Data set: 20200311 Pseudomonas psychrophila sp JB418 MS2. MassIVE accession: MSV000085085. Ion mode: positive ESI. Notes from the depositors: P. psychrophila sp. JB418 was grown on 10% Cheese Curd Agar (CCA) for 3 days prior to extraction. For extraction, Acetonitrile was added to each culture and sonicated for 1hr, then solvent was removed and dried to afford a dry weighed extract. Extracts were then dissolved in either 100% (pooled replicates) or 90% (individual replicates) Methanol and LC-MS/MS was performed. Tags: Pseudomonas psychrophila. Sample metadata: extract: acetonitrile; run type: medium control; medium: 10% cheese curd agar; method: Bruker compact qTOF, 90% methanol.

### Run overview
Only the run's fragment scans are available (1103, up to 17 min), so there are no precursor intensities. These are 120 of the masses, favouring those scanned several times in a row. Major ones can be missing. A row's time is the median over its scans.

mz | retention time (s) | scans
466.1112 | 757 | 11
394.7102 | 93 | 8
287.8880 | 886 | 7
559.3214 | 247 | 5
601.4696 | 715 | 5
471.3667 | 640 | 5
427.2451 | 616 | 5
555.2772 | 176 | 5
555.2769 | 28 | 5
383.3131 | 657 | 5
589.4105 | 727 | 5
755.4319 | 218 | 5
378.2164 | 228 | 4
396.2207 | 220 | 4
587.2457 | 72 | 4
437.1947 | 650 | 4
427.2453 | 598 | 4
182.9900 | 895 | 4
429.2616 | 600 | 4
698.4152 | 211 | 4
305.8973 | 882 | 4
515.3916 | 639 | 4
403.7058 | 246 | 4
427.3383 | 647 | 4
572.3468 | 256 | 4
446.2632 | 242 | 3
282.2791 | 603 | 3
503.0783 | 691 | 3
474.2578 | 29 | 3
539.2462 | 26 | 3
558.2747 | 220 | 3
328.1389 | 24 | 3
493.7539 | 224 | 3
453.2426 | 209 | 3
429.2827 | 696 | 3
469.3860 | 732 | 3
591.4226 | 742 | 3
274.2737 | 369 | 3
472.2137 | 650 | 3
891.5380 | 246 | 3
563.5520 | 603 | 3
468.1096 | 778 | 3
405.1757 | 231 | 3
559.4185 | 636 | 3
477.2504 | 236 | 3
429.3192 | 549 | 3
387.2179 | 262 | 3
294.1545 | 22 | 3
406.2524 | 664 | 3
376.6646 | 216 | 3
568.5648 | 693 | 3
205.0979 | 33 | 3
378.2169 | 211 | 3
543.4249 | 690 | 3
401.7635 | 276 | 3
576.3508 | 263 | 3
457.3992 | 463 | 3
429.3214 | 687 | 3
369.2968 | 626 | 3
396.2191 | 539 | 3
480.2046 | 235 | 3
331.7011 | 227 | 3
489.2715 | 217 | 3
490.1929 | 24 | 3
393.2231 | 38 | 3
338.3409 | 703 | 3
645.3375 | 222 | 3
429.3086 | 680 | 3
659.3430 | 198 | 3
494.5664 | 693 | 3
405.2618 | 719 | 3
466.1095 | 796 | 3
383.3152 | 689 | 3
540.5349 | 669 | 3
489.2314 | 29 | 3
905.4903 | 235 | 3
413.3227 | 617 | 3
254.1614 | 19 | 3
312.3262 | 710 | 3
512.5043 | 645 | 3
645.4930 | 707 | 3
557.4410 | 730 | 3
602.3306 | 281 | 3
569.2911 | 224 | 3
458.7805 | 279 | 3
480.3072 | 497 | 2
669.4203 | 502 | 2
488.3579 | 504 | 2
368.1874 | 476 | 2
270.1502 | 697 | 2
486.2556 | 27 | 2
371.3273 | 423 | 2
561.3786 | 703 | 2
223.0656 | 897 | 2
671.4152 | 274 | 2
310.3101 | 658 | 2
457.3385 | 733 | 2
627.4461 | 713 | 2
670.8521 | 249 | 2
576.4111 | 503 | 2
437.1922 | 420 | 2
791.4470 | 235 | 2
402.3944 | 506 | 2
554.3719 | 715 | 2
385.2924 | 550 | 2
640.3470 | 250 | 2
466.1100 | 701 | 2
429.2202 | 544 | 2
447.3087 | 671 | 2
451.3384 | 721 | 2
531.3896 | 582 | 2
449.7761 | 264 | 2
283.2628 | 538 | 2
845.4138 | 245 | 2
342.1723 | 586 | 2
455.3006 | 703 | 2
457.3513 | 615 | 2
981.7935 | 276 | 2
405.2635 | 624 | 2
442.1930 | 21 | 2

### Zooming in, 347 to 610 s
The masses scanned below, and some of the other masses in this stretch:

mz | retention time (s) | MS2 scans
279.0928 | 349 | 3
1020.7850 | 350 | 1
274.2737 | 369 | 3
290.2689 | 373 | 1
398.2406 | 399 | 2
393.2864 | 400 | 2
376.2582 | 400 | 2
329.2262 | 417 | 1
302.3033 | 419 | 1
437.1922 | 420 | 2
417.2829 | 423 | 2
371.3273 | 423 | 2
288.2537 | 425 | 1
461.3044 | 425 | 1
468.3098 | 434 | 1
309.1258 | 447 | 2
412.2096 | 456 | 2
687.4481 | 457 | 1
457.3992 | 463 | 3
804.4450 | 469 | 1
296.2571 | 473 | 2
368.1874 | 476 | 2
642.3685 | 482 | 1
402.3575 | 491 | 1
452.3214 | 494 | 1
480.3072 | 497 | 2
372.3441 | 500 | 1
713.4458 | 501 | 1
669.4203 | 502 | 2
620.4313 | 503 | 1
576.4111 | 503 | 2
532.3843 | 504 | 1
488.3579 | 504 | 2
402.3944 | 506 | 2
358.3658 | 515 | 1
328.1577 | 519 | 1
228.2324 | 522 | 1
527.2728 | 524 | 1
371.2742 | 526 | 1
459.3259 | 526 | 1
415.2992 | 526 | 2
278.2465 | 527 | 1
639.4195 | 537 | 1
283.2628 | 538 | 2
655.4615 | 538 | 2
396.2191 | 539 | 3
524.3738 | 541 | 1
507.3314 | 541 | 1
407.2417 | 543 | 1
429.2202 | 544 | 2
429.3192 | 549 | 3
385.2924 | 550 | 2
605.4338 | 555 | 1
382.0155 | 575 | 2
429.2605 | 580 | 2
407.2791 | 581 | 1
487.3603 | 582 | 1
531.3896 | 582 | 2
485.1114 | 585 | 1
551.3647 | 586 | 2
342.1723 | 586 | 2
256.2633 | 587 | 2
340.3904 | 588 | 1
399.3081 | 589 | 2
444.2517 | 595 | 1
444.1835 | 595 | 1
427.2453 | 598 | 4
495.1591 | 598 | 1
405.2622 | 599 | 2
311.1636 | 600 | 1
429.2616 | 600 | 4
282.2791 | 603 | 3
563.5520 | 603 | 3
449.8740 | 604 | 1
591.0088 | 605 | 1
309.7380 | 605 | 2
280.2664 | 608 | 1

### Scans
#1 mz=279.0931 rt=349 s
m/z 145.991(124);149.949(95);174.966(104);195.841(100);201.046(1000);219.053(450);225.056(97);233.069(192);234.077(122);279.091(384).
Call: Tentatively Triphenylphosphine oxide, O=P(c1ccccc1)(c1ccccc1)c1ccccc1 (C18H15OP, [M+H]+).
Peaks: 201.046 C12H10OP+; 279.091 C18H16OP+ (precursor)
Structure candidates for C18H15OP [M+H]+, most likely first: Triphenylphosphine oxide, O=P(c1ccccc1)(c1ccccc1)c1ccccc1, p=62%; none of these, p=38%

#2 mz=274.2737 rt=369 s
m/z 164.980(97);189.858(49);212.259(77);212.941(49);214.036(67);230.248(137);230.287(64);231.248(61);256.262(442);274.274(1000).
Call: Composition C16H36NO2+; not identified further.

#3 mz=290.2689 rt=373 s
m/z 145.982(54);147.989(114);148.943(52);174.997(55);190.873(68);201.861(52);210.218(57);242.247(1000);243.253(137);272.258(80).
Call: Best ion formula, uncertain: C16H36NO3+.
Peaks: 242.247 C15H32NO+; 272.258 C16H34NO2+

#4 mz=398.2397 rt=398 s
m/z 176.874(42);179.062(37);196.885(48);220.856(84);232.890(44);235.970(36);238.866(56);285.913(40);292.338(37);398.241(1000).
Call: Best ion formula, uncertain: C21H33N3NaO3+. This ion alone may not settle the call.

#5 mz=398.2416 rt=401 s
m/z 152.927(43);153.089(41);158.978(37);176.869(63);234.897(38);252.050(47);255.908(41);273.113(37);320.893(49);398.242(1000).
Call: Best ion formula, uncertain: C21H33N3NaO3+. This ion alone may not settle the call.

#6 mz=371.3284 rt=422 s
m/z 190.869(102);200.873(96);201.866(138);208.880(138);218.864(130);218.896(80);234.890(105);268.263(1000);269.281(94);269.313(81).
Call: Best ion formula, uncertain: C21H43N2O3+. This scan alone may not settle the call.
Peaks: 268.263 C17H34NO+

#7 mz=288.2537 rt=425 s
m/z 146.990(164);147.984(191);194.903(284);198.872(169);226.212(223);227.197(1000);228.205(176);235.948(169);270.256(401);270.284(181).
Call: Best ion formula, uncertain: C16H34NO3+. Some main peaks are unassigned, so the spectrum may be mixed.

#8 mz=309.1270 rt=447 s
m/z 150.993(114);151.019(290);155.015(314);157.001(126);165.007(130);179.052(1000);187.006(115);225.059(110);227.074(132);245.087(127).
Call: Candidate ion formulas, none certain: C15H21N2O3S+ 0.12.

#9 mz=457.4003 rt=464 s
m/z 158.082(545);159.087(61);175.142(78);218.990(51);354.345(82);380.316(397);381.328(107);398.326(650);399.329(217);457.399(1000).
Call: Precursor loses C3H9N to 398.326. Candidate ion formulas, none certain: C26H53N2O4+ 0.40.

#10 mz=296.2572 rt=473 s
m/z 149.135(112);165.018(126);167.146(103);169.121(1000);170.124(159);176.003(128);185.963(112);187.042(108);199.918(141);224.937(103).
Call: Best ion formula, uncertain: C18H34NO2+. This scan alone may not settle the call. Some main peaks are unassigned, so the spectrum may be mixed.

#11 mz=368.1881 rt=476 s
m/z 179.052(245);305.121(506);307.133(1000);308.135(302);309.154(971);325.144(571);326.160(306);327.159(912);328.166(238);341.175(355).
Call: Best ion formula, uncertain: C22H26NO4+. This scan alone may not settle the call. Some main peaks are unassigned, so the spectrum may be mixed.

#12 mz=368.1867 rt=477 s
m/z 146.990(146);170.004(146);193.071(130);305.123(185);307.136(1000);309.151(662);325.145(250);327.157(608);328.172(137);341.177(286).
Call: Best ion formula, uncertain: C22H26NO4+. This scan alone may not settle the call.

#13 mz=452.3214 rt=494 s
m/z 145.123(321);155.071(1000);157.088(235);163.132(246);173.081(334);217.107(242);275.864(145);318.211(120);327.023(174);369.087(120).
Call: Best ion formula, uncertain: C22H46NO8+.
Peaks: 145.123 C8H17O2+; 155.071 C8H11O3+; 157.088 C11H11N+•; 163.132 C8H19O3+; 173.081 C8H13O4+; 217.107 C10H17O5+

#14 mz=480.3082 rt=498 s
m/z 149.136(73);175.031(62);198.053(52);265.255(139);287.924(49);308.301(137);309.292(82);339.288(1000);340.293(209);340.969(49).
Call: [M+H]+ of LPE 18:1, C23H46NO7P (rule-based lipid annotation).
Peaks: 198.053 C5H13NO5P+; 339.288 C21H39O3+

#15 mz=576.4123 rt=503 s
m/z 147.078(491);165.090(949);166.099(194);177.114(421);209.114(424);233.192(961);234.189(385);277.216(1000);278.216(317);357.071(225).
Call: Best ion formula, uncertain: C30H58NO9+.

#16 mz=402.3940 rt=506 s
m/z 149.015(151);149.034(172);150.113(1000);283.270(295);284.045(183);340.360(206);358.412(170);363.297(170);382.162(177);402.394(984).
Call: Best ion formula, uncertain: C24H52NO3+. Some main peaks are unassigned, so the spectrum may be mixed.

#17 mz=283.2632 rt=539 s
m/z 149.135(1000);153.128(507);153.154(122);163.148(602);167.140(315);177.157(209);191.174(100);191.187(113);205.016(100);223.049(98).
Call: Best ion formula, uncertain: C18H35O2+. Some main peaks are unassigned, so the spectrum may be mixed.

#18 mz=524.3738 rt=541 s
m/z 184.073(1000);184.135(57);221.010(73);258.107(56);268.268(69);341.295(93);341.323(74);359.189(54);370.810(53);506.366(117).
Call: Best ion formula, uncertain: C26H55NO7P+. Class: Glycerophospholipids.
Peaks: 184.073 C5H15NO4P+

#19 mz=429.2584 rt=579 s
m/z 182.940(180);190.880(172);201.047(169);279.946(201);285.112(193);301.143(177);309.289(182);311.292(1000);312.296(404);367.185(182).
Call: Best ion formula, uncertain: C24H38NaO5+. This ion alone may not settle the call.

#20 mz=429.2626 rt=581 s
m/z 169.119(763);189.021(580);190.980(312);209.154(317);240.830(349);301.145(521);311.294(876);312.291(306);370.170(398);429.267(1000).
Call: Composition C24H38NaO5+; not identified further. This ion alone may not settle the call.

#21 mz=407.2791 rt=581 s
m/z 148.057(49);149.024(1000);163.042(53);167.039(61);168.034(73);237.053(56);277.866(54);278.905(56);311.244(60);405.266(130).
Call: Likely formula C24H38O5 ([M+H]+, ion C24H39O5+). Class: Benzene and substituted derivatives.
Peaks: 149.024 C8H5O3+

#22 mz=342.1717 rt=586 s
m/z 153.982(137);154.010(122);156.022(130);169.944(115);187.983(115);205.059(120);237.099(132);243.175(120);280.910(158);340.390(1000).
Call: Best ion formula, uncertain: C20H24NO4+. This scan alone may not settle the call. Some main peaks are unassigned, so the spectrum may be mixed.

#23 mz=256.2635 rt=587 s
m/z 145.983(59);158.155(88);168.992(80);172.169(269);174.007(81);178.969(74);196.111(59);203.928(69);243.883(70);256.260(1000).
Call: Unassigned.

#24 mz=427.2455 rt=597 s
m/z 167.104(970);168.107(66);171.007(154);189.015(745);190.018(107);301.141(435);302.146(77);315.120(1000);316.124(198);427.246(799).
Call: Likely formula C24H36O5 ([M+Na]+, ion C24H36NaO5+). Class: Benzene and substituted derivatives.
Peaks: 167.104 C8H16NaO2+; 189.015 C8H6NaO4+; 301.141 C16H22NaO4+; 315.120 C16H20NaO5+; 427.246 C24H36NaO5+ (precursor)
Structure candidates for C24H36O5 [M+Na]+, most likely first: CCCCC(CC)COC(=O)c1ccccc1C(=O)OCC(CC)CCC(C)=O (in silico), p=8%; 2-O-octanoyl 1-O-octyl benzene-1,2-dicarboxylate, CCCCCCCCOC(=O)c1ccccc1C(=O)OC(=O)CCCCCCC, p=5%; none of these, p=87%

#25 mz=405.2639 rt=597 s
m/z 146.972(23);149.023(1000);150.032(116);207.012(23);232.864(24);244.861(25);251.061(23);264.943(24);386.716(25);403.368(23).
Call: Appears at about the same time as scan 24, and the two masses fit one molecule, C24H36O5, as [M+Na]+ there and [M+H]+ here. The ion is then C24H37O5+.
Peaks: 149.023 C8H5O3+

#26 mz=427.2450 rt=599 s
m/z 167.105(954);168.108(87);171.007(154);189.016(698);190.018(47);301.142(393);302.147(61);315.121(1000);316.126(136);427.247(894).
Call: Likely formula C24H36O5 ([M+Na]+, ion C24H36NaO5+). Class: Benzene and substituted derivatives.
Peaks: 167.105 C8H16NaO2+; 189.016 C8H6NaO4+; 315.121 C16H20NaO5+; 427.247 C24H36NaO5+ (precursor)
Structure candidates for C24H36O5 [M+Na]+, most likely first: CCCCC(CC)COC(=O)c1ccccc1C(=O)OCC(CC)CCC(C)=O (in silico), p=8%; 2-O-octanoyl 1-O-octyl benzene-1,2-dicarboxylate, CCCCCCCCOC(=O)c1ccccc1C(=O)OC(=O)CCCCCCC, p=5%; none of these, p=87%

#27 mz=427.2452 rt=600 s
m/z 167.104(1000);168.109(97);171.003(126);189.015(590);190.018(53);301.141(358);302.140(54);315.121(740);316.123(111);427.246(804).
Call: Likely formula C24H36O5 ([M+Na]+, ion C24H36NaO5+).
Peaks: 167.104 C8H16NaO2+; 189.015 C8H6NaO4+; 315.121 C16H20NaO5+; 427.246 C24H36NaO5+ (precursor)
Structure candidates for C24H36O5 [M+Na]+, most likely first: CCCCC(CC)COC(=O)c1ccccc1C(=O)OCC(CC)CCC(C)=O (in silico), p=8%; 2-O-octanoyl 1-O-octyl benzene-1,2-dicarboxylate, CCCCCCCCOC(=O)c1ccccc1C(=O)OC(=O)CCCCCCC, p=5%; none of these, p=87%

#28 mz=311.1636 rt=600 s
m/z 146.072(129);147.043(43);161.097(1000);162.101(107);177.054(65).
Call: Likely Avobenzone, COc1ccc(C(=O)CC(=O)c2ccc(C(C)(C)C)cc2)cc1 (C20H22O3, [M+H]+).
Peaks: 146.072 C10H10O+•; 147.043 C9H7O2+; 161.097 C11H13O+; 177.054 C10H9O3+
Structure candidates for C20H22O3 [M+H]+, most likely first: Avobenzone, COc1ccc(C(=O)CC(=O)c2ccc(C(C)(C)C)cc2)cc1, p=89%; none of these, p=11%

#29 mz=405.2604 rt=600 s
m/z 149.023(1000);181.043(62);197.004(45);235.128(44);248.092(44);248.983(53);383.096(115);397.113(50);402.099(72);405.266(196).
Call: Comes out with scan 24, and together they fit one molecule, C24H36O5, as [M+Na]+ there and [M+H]+ here. The ion is then C24H37O5+.
Peaks: 149.023 C8H5O3+; 405.266 C24H37O5+ (precursor)

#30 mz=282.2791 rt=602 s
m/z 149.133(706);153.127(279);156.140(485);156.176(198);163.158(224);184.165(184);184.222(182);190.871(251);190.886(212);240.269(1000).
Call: Likely formula C18H35NO ([M+H]+, ion C18H36NO+).

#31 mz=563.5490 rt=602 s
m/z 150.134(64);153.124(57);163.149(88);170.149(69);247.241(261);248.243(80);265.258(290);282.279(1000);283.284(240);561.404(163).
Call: Appears at about the same time as scan 30, and together they fit one molecule, C18H35NO, as [M+H]+ there and [2M+H]+ here. Without that clue: The ion at 282.279 would be the monomer if this is a proton-bound dimer. Candidate ion formulas, none certain: C36H71N2O2+ 0.11.

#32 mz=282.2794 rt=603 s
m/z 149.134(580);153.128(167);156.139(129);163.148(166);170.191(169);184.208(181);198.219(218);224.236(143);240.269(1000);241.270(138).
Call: Composition C18H36NO+; not identified further. This scan alone may not settle the call.
Peaks: 153.128 C10H17O+; 156.139 C9H18NO+; 170.191 C11H24N+; 224.236 C15H30N+; 240.269 C16H34N+

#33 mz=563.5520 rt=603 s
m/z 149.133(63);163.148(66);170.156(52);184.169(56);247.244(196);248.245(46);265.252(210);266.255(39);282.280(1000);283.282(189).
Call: Elutes with scan 30, and the two masses fit one molecule, C18H35NO, as [M+H]+ there and [2M+H]+ here. Going by this scan only: The ion at 282.280 would be the monomer if this is a proton-bound dimer. Low-mass fragments fit 163.148 C12H19+, 149.133 C11H17+. Candidate ion formulas, none certain: C36H71N2O2+ 0.40.

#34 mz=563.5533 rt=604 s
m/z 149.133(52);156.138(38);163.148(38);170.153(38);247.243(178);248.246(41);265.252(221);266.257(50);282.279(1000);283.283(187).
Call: Comes out with scan 30, and together they fit one molecule, C18H35NO, as [M+H]+ there and [2M+H]+ here. So this ion is probably C36H71N2O2+.
Peaks: 149.133 C11H17+; 247.243 C18H31+; 265.252 C18H33O+; 282.279 C18H36NO+

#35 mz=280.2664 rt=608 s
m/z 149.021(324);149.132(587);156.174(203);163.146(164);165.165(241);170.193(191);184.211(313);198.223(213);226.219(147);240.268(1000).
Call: Unknown.

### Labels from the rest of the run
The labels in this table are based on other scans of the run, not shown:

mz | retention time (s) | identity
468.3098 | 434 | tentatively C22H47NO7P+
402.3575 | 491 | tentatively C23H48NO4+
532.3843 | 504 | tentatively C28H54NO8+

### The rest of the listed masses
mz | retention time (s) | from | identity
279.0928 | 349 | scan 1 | tentatively Triphenylphosphine oxide, C18H15OP [M+H]+, usually a lab contaminant
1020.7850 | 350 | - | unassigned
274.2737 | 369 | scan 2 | probably C16H36NO2+
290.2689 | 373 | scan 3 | tentatively C16H36NO3+
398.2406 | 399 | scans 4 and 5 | tentatively C21H33N3NaO3+
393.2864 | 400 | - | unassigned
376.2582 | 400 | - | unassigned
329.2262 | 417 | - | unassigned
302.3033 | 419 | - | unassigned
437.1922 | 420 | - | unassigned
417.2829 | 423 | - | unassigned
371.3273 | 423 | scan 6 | tentatively C21H43N2O3+
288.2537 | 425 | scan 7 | tentatively C16H34NO3+ (the spectrum may be mixed)
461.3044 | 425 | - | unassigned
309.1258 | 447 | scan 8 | unassigned
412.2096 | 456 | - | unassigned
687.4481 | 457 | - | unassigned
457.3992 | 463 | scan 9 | unassigned
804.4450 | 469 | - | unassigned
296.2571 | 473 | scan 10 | tentatively C18H34NO2+ (the spectrum may be mixed)
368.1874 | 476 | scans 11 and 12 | tentatively C22H26NO4+ (the spectrum may be mixed)
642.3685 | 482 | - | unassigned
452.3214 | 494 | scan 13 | tentatively C22H46NO8+
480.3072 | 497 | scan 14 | LPE 18:1, C23H46NO7P [M+H]+
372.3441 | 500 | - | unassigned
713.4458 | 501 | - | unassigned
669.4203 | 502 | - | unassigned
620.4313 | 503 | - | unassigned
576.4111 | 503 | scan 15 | tentatively C30H58NO9+
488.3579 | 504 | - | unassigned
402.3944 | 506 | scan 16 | tentatively C24H52NO3+ (the spectrum may be mixed)
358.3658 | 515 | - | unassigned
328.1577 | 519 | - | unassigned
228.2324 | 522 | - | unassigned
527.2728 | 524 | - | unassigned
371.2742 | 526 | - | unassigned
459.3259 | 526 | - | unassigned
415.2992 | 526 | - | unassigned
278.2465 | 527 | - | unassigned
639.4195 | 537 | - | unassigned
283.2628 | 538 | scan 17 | tentatively C18H35O2+ (the spectrum may be mixed)
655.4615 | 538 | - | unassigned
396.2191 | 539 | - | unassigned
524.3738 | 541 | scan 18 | tentatively C26H55NO7P+
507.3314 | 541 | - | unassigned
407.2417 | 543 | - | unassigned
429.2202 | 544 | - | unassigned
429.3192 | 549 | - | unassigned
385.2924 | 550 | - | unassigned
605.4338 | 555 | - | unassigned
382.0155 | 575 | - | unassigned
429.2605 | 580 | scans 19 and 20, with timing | probably [M+Na]+ of the molecule that gives 407.2791 (C24H38O5)
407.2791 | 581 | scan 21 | probably C24H38O5 [M+H]+
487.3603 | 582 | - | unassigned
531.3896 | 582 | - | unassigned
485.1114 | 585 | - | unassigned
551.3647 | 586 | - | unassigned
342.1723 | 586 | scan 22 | tentatively C20H24NO4+ (the spectrum may be mixed)
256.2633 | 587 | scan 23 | unassigned
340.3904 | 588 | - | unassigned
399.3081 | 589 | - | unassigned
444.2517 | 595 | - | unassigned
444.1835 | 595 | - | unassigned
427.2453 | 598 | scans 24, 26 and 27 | probably C24H36O5 [M+Na]+
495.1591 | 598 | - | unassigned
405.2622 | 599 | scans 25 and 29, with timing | probably [M+H]+ of the molecule that gives 427.2453 (C24H36O5)
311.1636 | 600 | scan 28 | likely Avobenzone, C20H22O3 [M+H]+
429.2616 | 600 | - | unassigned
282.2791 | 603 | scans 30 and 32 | probably C18H35NO [M+H]+
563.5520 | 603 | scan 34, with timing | probably [2M+H]+ of the molecule that gives 282.2791 (C18H35NO)
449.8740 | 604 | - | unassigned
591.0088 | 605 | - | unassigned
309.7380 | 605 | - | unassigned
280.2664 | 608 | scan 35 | unassigned

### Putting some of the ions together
- At 581 s, 2 masses probably come from one molecule, C24H38O5: 407.2791 [M+H]+ and 429.2605 [M+Na]+.
- At 598 s, 2 masses probably come from one molecule, C24H36O5: 427.2453 [M+Na]+ and 405.2622 [M+H]+.
- At 603 s, 2 masses probably come from one molecule, C18H35NO: 282.2791 [M+H]+ and 563.5520 [2M+H]+.